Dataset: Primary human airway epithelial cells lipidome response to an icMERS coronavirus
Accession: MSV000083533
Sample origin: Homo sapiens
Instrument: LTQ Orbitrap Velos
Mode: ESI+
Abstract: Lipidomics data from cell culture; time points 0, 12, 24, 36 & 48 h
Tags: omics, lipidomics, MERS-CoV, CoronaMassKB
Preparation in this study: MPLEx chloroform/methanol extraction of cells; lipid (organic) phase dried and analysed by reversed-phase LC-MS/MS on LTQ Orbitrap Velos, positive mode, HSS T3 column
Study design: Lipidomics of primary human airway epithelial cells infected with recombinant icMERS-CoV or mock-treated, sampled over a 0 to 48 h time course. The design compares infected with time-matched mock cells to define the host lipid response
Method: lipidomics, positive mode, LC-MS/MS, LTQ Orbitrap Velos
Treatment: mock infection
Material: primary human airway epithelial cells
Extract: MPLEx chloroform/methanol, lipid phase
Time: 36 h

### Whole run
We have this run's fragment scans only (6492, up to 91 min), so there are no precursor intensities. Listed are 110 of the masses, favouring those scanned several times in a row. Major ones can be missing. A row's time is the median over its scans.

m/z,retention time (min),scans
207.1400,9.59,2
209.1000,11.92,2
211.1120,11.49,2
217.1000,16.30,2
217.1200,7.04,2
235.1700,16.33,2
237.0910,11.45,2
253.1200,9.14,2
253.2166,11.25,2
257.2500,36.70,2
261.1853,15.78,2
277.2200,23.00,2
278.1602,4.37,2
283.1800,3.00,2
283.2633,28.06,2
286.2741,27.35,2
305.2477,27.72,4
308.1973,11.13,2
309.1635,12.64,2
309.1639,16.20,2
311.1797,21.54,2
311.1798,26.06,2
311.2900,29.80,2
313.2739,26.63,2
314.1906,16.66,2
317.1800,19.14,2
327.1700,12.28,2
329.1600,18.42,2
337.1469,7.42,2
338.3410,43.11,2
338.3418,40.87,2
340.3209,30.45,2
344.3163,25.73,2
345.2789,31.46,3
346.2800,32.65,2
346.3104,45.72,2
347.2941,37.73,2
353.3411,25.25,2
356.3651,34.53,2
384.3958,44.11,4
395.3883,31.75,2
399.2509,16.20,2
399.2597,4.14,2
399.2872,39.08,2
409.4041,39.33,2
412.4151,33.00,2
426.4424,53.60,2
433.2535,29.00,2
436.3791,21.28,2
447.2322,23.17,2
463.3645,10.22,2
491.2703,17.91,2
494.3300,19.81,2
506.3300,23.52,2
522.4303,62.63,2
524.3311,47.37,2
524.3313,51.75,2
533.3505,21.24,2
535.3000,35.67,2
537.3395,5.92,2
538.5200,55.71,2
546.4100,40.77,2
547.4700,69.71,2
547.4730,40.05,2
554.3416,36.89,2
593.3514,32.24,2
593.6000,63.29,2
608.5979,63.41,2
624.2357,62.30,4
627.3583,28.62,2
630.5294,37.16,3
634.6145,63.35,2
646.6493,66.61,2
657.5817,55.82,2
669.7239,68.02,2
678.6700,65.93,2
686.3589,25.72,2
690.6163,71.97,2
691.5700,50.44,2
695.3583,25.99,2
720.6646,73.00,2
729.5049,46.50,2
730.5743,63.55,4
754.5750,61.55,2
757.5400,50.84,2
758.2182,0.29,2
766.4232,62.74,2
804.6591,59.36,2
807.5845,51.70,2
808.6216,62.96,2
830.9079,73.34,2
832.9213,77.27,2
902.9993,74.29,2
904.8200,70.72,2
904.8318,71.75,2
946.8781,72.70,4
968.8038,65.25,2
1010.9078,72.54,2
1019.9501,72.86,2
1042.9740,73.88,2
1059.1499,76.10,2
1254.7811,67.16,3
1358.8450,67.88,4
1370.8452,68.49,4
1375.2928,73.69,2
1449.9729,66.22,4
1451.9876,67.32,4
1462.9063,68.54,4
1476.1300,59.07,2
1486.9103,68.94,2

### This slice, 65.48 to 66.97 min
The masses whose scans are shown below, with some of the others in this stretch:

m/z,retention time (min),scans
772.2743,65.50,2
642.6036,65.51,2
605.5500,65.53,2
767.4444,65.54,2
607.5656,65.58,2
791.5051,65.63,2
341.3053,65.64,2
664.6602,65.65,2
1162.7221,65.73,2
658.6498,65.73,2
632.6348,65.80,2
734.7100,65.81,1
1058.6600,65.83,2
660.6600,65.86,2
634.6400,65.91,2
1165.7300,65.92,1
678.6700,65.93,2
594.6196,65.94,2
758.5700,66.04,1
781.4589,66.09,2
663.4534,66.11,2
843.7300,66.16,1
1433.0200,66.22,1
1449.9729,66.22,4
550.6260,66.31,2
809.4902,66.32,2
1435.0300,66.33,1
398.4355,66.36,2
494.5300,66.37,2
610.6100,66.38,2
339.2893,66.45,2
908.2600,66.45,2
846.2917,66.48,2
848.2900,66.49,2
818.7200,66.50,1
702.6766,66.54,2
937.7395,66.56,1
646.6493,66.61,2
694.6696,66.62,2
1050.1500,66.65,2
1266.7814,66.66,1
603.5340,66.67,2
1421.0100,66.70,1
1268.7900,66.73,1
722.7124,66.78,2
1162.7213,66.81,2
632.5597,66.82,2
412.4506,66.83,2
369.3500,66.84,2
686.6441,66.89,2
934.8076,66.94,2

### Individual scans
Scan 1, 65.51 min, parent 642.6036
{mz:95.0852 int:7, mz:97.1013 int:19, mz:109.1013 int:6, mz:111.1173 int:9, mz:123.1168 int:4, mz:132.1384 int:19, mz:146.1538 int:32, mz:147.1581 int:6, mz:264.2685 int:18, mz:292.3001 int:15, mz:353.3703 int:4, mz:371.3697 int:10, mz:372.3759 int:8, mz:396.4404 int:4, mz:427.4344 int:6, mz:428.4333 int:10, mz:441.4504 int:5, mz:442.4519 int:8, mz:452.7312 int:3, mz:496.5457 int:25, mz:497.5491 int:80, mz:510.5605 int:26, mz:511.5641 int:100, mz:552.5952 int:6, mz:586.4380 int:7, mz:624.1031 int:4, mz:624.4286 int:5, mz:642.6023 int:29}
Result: Tentative composition C39H80NO5+.

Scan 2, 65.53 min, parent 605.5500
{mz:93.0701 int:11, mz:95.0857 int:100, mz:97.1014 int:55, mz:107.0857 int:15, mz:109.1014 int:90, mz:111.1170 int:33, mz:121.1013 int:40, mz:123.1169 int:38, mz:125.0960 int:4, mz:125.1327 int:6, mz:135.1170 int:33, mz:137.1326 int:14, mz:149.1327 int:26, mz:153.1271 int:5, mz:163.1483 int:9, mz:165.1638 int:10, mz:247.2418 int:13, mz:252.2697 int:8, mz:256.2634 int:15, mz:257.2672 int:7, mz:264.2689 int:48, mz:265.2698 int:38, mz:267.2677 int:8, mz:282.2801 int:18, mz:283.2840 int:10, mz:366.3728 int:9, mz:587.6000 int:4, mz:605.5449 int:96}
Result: Ion C39H73O4+, likely [M+H-H2O]+ of C39H74O5; structure open. Class: Glycerolipids.
Peak assignments: 605.5449 C39H73O4+ (precursor); 267.2677 C18H35O+; 247.2418 C18H31+; 165.1638 C12H21+; 163.1483 C12H19+; 153.1271 C10H17O+; 149.1327 C11H17+; 137.1326 C10H17+; 135.1170 C10H15+; 125.1327 C9H17+; 125.0960 C8H13O+; 123.1169 C9H15+; 121.1013 C9H13+; 111.1170 C8H15+; 109.1014 C8H13+; 107.0857 C8H11+; 97.1014 C7H13+; 95.0857 C7H11+; 93.0701 C7H9+

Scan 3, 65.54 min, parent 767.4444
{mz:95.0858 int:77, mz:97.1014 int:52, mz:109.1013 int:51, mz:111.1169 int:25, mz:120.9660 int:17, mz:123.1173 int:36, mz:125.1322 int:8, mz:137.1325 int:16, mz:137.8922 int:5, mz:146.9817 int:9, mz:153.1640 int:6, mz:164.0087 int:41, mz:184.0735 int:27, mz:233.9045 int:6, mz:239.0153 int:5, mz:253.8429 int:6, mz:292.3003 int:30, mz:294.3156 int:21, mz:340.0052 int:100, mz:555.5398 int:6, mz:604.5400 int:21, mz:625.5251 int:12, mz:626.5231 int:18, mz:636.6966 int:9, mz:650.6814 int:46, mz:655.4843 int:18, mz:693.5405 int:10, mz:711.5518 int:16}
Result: By mass alone: 153.1640 C11H21+, 137.1325 C10H17+, 125.1322 C9H17+, 123.1173 C9H15+, 111.1169 C8H15+, 109.1013 C8H13+, 97.1014 C7H13+, 95.0858 C7H11+.

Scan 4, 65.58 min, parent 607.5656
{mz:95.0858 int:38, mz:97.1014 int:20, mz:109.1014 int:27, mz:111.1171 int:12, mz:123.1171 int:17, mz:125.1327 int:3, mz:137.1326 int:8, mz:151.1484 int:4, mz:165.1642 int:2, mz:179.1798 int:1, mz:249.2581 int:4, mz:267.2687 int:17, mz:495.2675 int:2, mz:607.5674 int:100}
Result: Composition C39H75O4+; not identified further. Class: Glycerolipids.
Peak assignments: 607.5674 C39H75O4+ (precursor); 267.2687 C18H35O+; 249.2581 C18H33+; 165.1642 C12H21+; 151.1484 C11H19+; 137.1326 C10H17+; 125.1327 C9H17+; 123.1171 C9H15+; 111.1171 C8H15+; 109.1014 C8H13+; 97.1014 C7H13+; 95.0858 C7H11+

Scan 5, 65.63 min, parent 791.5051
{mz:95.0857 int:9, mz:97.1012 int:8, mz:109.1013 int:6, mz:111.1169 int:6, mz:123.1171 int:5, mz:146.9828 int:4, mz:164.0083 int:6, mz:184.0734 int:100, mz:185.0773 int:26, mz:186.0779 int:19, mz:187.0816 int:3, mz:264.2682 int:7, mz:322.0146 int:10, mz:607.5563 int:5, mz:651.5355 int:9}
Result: By mass alone: 111.1169 C8H15+, 109.1013 C8H13+, 97.1012 C7H13+, 95.0857 C7H11+.

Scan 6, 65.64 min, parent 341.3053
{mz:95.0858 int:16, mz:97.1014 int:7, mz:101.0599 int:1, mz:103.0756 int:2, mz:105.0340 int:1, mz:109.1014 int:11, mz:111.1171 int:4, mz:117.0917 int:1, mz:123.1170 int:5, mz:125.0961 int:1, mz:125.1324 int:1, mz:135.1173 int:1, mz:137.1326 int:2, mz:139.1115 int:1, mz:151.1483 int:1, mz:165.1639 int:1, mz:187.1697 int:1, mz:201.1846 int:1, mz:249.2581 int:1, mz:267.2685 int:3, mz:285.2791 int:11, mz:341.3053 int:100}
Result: Composition C21H41O3+; not identified further. Class: Glycerolipids.
Peak assignments: 341.3053 C21H41O3+ (precursor); 285.2791 C18H37O2+ loss of C3H4O; 267.2685 C18H35O+ loss of C3H6O2; 249.2581 C18H33+ loss of C3H8O3; 201.1846 C12H25O2+; 187.1697 C11H23O2+; 151.1483 C11H19+; 137.1326 C10H17+; 135.1173 C10H15+; 125.1324 C9H17+; 123.1170 C9H15+; 111.1171 C8H15+; 109.1014 C8H13+; 103.0756 C5H11O2+; 97.1014 C7H13+; 95.0858 C7H11+

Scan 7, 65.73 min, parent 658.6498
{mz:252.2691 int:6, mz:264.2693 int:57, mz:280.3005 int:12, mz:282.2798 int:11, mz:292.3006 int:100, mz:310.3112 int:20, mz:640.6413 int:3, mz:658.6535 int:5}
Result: Cer 44:2;O2, C44H85NO3, [M+H-H2O]+; ceramide by its class-specific fragments.
Peak assignments: 658.6535 C44H84NO2+ (precursor); 310.3112 C20H40NO+; 292.3006 C20H38N+; 282.2798 C18H36NO+; 280.3005 C19H38N+; 264.2693 C18H34N+; 252.2691 C17H34N+

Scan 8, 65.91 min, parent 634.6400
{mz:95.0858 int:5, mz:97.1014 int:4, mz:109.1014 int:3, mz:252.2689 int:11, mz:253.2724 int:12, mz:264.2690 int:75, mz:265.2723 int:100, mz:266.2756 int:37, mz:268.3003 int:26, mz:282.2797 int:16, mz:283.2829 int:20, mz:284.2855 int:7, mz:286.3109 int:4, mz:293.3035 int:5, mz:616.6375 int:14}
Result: Tentative composition C42H82NO2+. The selected precursor is its M+2 isotope peak.

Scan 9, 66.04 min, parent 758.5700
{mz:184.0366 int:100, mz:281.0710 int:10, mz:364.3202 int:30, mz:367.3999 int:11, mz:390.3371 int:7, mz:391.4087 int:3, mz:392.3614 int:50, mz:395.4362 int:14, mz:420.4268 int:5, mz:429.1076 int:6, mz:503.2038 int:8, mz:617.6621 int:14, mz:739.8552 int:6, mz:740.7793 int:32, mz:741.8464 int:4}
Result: Tentative composition C42H81NO8P+. Class: Glycerophospholipids.
Peak assignments: 390.3371 C25H44NO2+; 364.3202 C23H42NO2+; 184.0366 C4H11NO5P+

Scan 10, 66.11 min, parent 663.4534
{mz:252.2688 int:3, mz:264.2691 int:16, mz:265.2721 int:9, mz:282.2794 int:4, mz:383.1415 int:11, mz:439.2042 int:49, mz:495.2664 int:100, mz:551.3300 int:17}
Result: C42H63O4P, [M+H]+: Tris(2,4-di-tert-butylphenyl)phosphate or an isomer (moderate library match). CC(C)(C)c1ccc(OP(=O)(Oc2ccc(C(C)(C)C)cc2C(C)(C)C)Oc2ccc(C(C)(C)C)cc2C(C)(C)C)c(C(C)(C)C)c1. (Organic acids and derivatives / Organic phosphoric acids and derivatives).
Peak assignments: 551.3300 C34H48O4P+; 495.2664 C30H40O4P+; 439.2042 C26H32O4P+; 383.1415 C22H24O4P+

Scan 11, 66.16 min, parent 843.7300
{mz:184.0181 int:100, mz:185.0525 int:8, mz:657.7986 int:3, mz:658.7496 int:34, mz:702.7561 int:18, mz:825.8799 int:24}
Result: Tentative composition C49H100N2O6P+.

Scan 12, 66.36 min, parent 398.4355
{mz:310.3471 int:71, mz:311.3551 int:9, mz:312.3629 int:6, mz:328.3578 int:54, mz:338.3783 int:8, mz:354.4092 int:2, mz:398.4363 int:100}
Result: Composition C26H56NO+; not identified further.
Peak assignments: 398.4363 C26H56NO+ (precursor); 338.3783 C23H48N+ loss of C3H8O; 328.3578 C21H46NO+ loss of C5H10; 312.3629 C21H46N+ loss of C5H10O; 310.3471 C21H44N+ loss of C5H12O

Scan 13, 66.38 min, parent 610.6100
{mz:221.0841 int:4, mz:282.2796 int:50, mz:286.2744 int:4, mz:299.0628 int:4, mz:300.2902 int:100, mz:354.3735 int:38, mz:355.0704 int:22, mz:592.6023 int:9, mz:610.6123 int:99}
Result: Lipid Cer 39:0;O2 (C39H79NO3, [M+H]+); chains and positions are not fixed.
Peak assignments: 610.6123 C39H80NO3+ (precursor); 592.6023 C39H78NO2+ loss of H2O; 354.3735 C23H48NO+; 300.2902 C18H38NO2+; 286.2744 C17H36NO2+; 282.2796 C18H36NO+

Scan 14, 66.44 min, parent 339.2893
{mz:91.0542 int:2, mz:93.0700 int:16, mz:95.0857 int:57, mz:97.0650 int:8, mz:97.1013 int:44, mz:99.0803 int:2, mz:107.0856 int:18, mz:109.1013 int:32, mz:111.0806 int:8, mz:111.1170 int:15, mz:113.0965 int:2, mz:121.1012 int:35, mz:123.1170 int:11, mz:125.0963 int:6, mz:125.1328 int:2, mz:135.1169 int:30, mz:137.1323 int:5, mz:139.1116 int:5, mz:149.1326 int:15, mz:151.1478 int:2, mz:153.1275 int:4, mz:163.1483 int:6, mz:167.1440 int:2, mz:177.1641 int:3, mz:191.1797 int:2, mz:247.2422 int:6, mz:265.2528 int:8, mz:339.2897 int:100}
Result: Composition C21H39O3+; not identified further.
Peak assignments: 339.2897 C21H39O3+ (precursor); 265.2528 C18H33O+ loss of C3H6O2; 247.2422 C18H31+ loss of C3H8O3; 177.1641 C13H21+; 163.1483 C12H19+; 153.1275 C10H17O+; 149.1326 C11H17+; 139.1116 C9H15O+; 137.1323 C10H17+; 135.1169 C10H15+; 125.0963 C8H13O+; 123.1170 C9H15+; 121.1012 C9H13+; 113.0965 C7H13O+; 111.1170 C8H15+; 111.0806 C7H11O+; 109.1013 C8H13+; 107.0856 C8H11+; 97.1013 C7H13+; 97.0650 C6H9O+; 95.0857 C7H11+; 93.0700 C7H9+

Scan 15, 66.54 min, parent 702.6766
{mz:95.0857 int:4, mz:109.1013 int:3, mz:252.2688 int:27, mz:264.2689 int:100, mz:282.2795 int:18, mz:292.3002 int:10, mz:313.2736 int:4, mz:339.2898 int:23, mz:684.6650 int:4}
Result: Level 3: Cer 18:1;O2/28:2 | C46H87NO3 | [M+H]+.
Peak assignments: 684.6650 C46H86NO2+ loss of H2O; 339.2898 C21H39O3+; 292.3002 C20H38N+; 282.2795 C18H36NO+; 264.2689 C18H34N+; 252.2688 C17H34N+

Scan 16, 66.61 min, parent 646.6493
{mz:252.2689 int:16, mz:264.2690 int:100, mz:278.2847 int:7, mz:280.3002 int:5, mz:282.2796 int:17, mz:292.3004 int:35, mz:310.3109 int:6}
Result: Cer 43:1;O2, C43H85NO3, [M+H-H2O]+; ceramide by its class-specific fragments.
Peak assignments: 310.3109 C20H40NO+; 292.3004 C20H38N+; 282.2796 C18H36NO+; 280.3002 C19H38N+; 278.2847 C19H36N+; 264.2690 C18H34N+; 252.2689 C17H34N+

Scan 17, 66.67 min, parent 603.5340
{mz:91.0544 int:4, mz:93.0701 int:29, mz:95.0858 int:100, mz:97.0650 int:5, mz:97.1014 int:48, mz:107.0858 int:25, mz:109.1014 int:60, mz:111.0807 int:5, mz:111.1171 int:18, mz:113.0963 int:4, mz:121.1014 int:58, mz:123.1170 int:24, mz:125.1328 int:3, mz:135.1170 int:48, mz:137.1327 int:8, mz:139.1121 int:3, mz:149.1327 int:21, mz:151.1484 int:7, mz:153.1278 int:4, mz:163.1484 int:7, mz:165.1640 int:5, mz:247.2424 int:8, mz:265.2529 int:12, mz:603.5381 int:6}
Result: Ion C39H71O4+, likely [M+H-H2O]+ of C39H72O5; structure open. Class: Glycerolipids.
Peak assignments: 603.5381 C39H71O4+ (precursor); 265.2529 C18H33O+; 247.2424 C18H31+; 165.1640 C12H21+; 163.1484 C12H19+; 153.1278 C10H17O+; 151.1484 C11H19+; 149.1327 C11H17+; 137.1327 C10H17+; 135.1170 C10H15+; 123.1170 C9H15+; 121.1014 C9H13+; 113.0963 C7H13O+; 111.1171 C8H15+; 111.0807 C7H11O+; 109.1014 C8H13+; 107.0858 C8H11+; 97.1014 C7H13+; 97.0650 C6H9O+; 95.0858 C7H11+; 93.0701 C7H9+

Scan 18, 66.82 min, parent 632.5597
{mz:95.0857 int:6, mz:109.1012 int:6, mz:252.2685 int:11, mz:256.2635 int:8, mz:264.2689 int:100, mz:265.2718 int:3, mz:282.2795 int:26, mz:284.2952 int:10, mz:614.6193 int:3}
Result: Probably Cer 40:4;O3, C40H73NO4, as [M+H]+.
Peak assignments: 284.2952 C18H38NO+; 282.2795 C18H36NO+; 264.2689 C18H34N+; 256.2635 C16H34NO+; 252.2685 C17H34N+; 109.1012 C8H13+; 95.0857 C7H11+

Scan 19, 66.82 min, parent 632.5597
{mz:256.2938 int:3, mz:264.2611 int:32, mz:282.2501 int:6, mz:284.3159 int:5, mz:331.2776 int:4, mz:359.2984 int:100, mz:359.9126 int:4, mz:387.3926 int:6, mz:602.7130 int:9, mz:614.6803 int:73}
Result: Tentative composition C40H74NO4+. This scan alone may not settle the call. Some main peaks are unassigned, so the spectrum may be mixed.

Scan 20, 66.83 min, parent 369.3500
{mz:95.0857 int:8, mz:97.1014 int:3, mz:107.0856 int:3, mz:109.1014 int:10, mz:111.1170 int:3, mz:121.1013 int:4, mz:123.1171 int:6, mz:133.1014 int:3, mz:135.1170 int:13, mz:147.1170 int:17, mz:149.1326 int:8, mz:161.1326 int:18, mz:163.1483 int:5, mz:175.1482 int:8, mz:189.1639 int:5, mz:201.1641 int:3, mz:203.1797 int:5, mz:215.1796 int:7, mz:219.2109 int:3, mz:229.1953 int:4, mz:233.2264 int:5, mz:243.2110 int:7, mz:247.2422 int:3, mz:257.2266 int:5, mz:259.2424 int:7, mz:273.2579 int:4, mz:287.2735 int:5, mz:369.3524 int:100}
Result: Composition C27H45+; not identified further. Class: Steroids and steroid derivatives.
Peak assignments: 369.3524 C27H45+ (precursor); 287.2735 C21H35+ loss of C6H10; 273.2579 C20H33+ loss of C7H12; 259.2424 C19H31+; 257.2266 C19H29+; 247.2422 C18H31+; 243.2110 C18H27+; 233.2264 C17H29+; 229.1953 C17H25+; 219.2109 C16H27+; 215.1796 C16H23+; 203.1797 C15H23+; 201.1641 C15H21+; 189.1639 C14H21+; 175.1482 C13H19+; 163.1483 C12H19+; 161.1326 C12H17+; 149.1326 C11H17+; 147.1170 C11H15+; 135.1170 C10H15+; 133.1014 C10H13+; 123.1171 C9H15+; 121.1013 C9H13+; 111.1170 C8H15+; 109.1014 C8H13+; 107.0856 C8H11+; 97.1014 C7H13+; 95.0857 C7H11+

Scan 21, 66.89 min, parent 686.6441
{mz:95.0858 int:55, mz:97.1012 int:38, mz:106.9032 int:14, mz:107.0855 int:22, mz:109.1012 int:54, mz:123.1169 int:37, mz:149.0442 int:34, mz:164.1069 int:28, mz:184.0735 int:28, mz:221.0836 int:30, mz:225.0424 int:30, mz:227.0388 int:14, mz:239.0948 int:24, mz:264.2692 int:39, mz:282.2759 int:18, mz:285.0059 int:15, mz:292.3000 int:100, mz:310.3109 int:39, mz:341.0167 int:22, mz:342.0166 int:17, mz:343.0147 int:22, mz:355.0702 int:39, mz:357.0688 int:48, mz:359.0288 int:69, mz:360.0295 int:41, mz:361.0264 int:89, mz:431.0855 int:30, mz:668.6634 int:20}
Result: Probably Cer 45:4;O2, C45H83NO3, as [M+H]+.

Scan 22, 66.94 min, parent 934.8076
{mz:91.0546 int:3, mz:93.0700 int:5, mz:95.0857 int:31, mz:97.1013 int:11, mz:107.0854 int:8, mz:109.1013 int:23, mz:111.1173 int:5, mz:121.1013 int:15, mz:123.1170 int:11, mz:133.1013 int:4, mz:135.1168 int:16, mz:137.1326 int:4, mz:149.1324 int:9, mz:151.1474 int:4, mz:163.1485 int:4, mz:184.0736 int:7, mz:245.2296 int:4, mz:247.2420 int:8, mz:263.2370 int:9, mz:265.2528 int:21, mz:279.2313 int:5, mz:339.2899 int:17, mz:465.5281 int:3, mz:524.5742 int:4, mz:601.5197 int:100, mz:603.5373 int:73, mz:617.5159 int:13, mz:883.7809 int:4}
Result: Tentative composition C57H108NO8+.
Peak assignments: 617.5159 C39H69O5+; 603.5373 C39H71O4+; 601.5197 C39H69O4+; 339.2899 C21H39O3+; 279.2313 C18H31O2+; 265.2528 C18H33O+; 263.2370 C18H31O+; 247.2420 C18H31+; 149.1324 C11H17+; 137.1326 C10H17+; 135.1168 C10H15+; 133.1013 C10H13+; 123.1170 C9H15+; 121.1013 C9H13+; 111.1173 C8H15+; 109.1013 C8H13+; 107.0854 C8H11+; 97.1013 C7H13+; 95.0857 C7H11+; 93.0700 C7H9+

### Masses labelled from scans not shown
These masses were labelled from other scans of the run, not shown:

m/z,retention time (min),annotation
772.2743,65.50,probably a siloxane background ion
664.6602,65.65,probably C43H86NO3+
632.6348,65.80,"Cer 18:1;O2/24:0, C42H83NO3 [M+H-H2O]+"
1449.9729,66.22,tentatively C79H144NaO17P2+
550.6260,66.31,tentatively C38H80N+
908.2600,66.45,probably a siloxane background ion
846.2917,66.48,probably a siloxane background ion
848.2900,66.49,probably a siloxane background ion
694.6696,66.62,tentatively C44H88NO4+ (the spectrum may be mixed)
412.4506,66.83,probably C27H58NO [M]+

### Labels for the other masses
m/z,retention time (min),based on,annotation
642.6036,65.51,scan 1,tentatively C39H80NO5+
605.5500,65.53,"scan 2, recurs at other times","probably C39H74O5 [M+H-H2O]+ (perhaps background, or a peak's tail)"
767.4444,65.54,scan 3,unknown
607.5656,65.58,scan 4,C39H75O4+
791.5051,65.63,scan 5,unknown
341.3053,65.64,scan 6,C21H41O3+
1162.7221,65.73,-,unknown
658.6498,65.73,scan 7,"Cer 44:2;O2, C44H85NO3 [M+H-H2O]+"
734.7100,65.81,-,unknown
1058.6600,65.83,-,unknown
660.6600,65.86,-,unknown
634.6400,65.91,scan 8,perhaps an isotope peak of C42H82NO2+
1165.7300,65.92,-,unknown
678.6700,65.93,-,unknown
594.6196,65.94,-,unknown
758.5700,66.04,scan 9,tentatively C42H81NO8P+
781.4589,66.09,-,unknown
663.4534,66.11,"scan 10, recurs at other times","tentatively Tris(2,4-di-tert-butylphenyl)phosphate or an isomer, C42H63O4P [M+H]+, usually a lab contaminant (perhaps background, or a peak's tail)"
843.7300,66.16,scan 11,tentatively C49H100N2O6P+
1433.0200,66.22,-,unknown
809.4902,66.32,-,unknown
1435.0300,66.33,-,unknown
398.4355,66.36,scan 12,C26H56NO+
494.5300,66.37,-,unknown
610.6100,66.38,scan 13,"Cer 39:0;O2, C39H79NO3 [M+H]+"
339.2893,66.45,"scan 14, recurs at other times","C21H39O3+ (perhaps background, or a peak's tail)"
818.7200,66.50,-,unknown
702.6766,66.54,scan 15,"Cer 18:1;O2/28:2, C46H87NO3 [M+H]+"
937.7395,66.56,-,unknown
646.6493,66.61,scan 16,"Cer 43:1;O2, C43H85NO3 [M+H-H2O]+"
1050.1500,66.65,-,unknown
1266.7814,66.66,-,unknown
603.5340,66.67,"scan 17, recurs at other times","probably C39H72O5 [M+H-H2O]+ (perhaps background, or a peak's tail)"
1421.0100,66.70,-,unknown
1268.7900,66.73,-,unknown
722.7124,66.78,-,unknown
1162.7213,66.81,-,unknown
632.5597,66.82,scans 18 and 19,"likely Cer 40:4;O3, C40H73NO4 [M+H]+"
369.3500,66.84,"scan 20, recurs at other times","C27H45+ (perhaps background, or a peak's tail)"
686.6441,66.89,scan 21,"likely Cer 45:4;O2, C45H83NO3 [M+H]+"
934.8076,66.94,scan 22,tentatively C57H108NO8+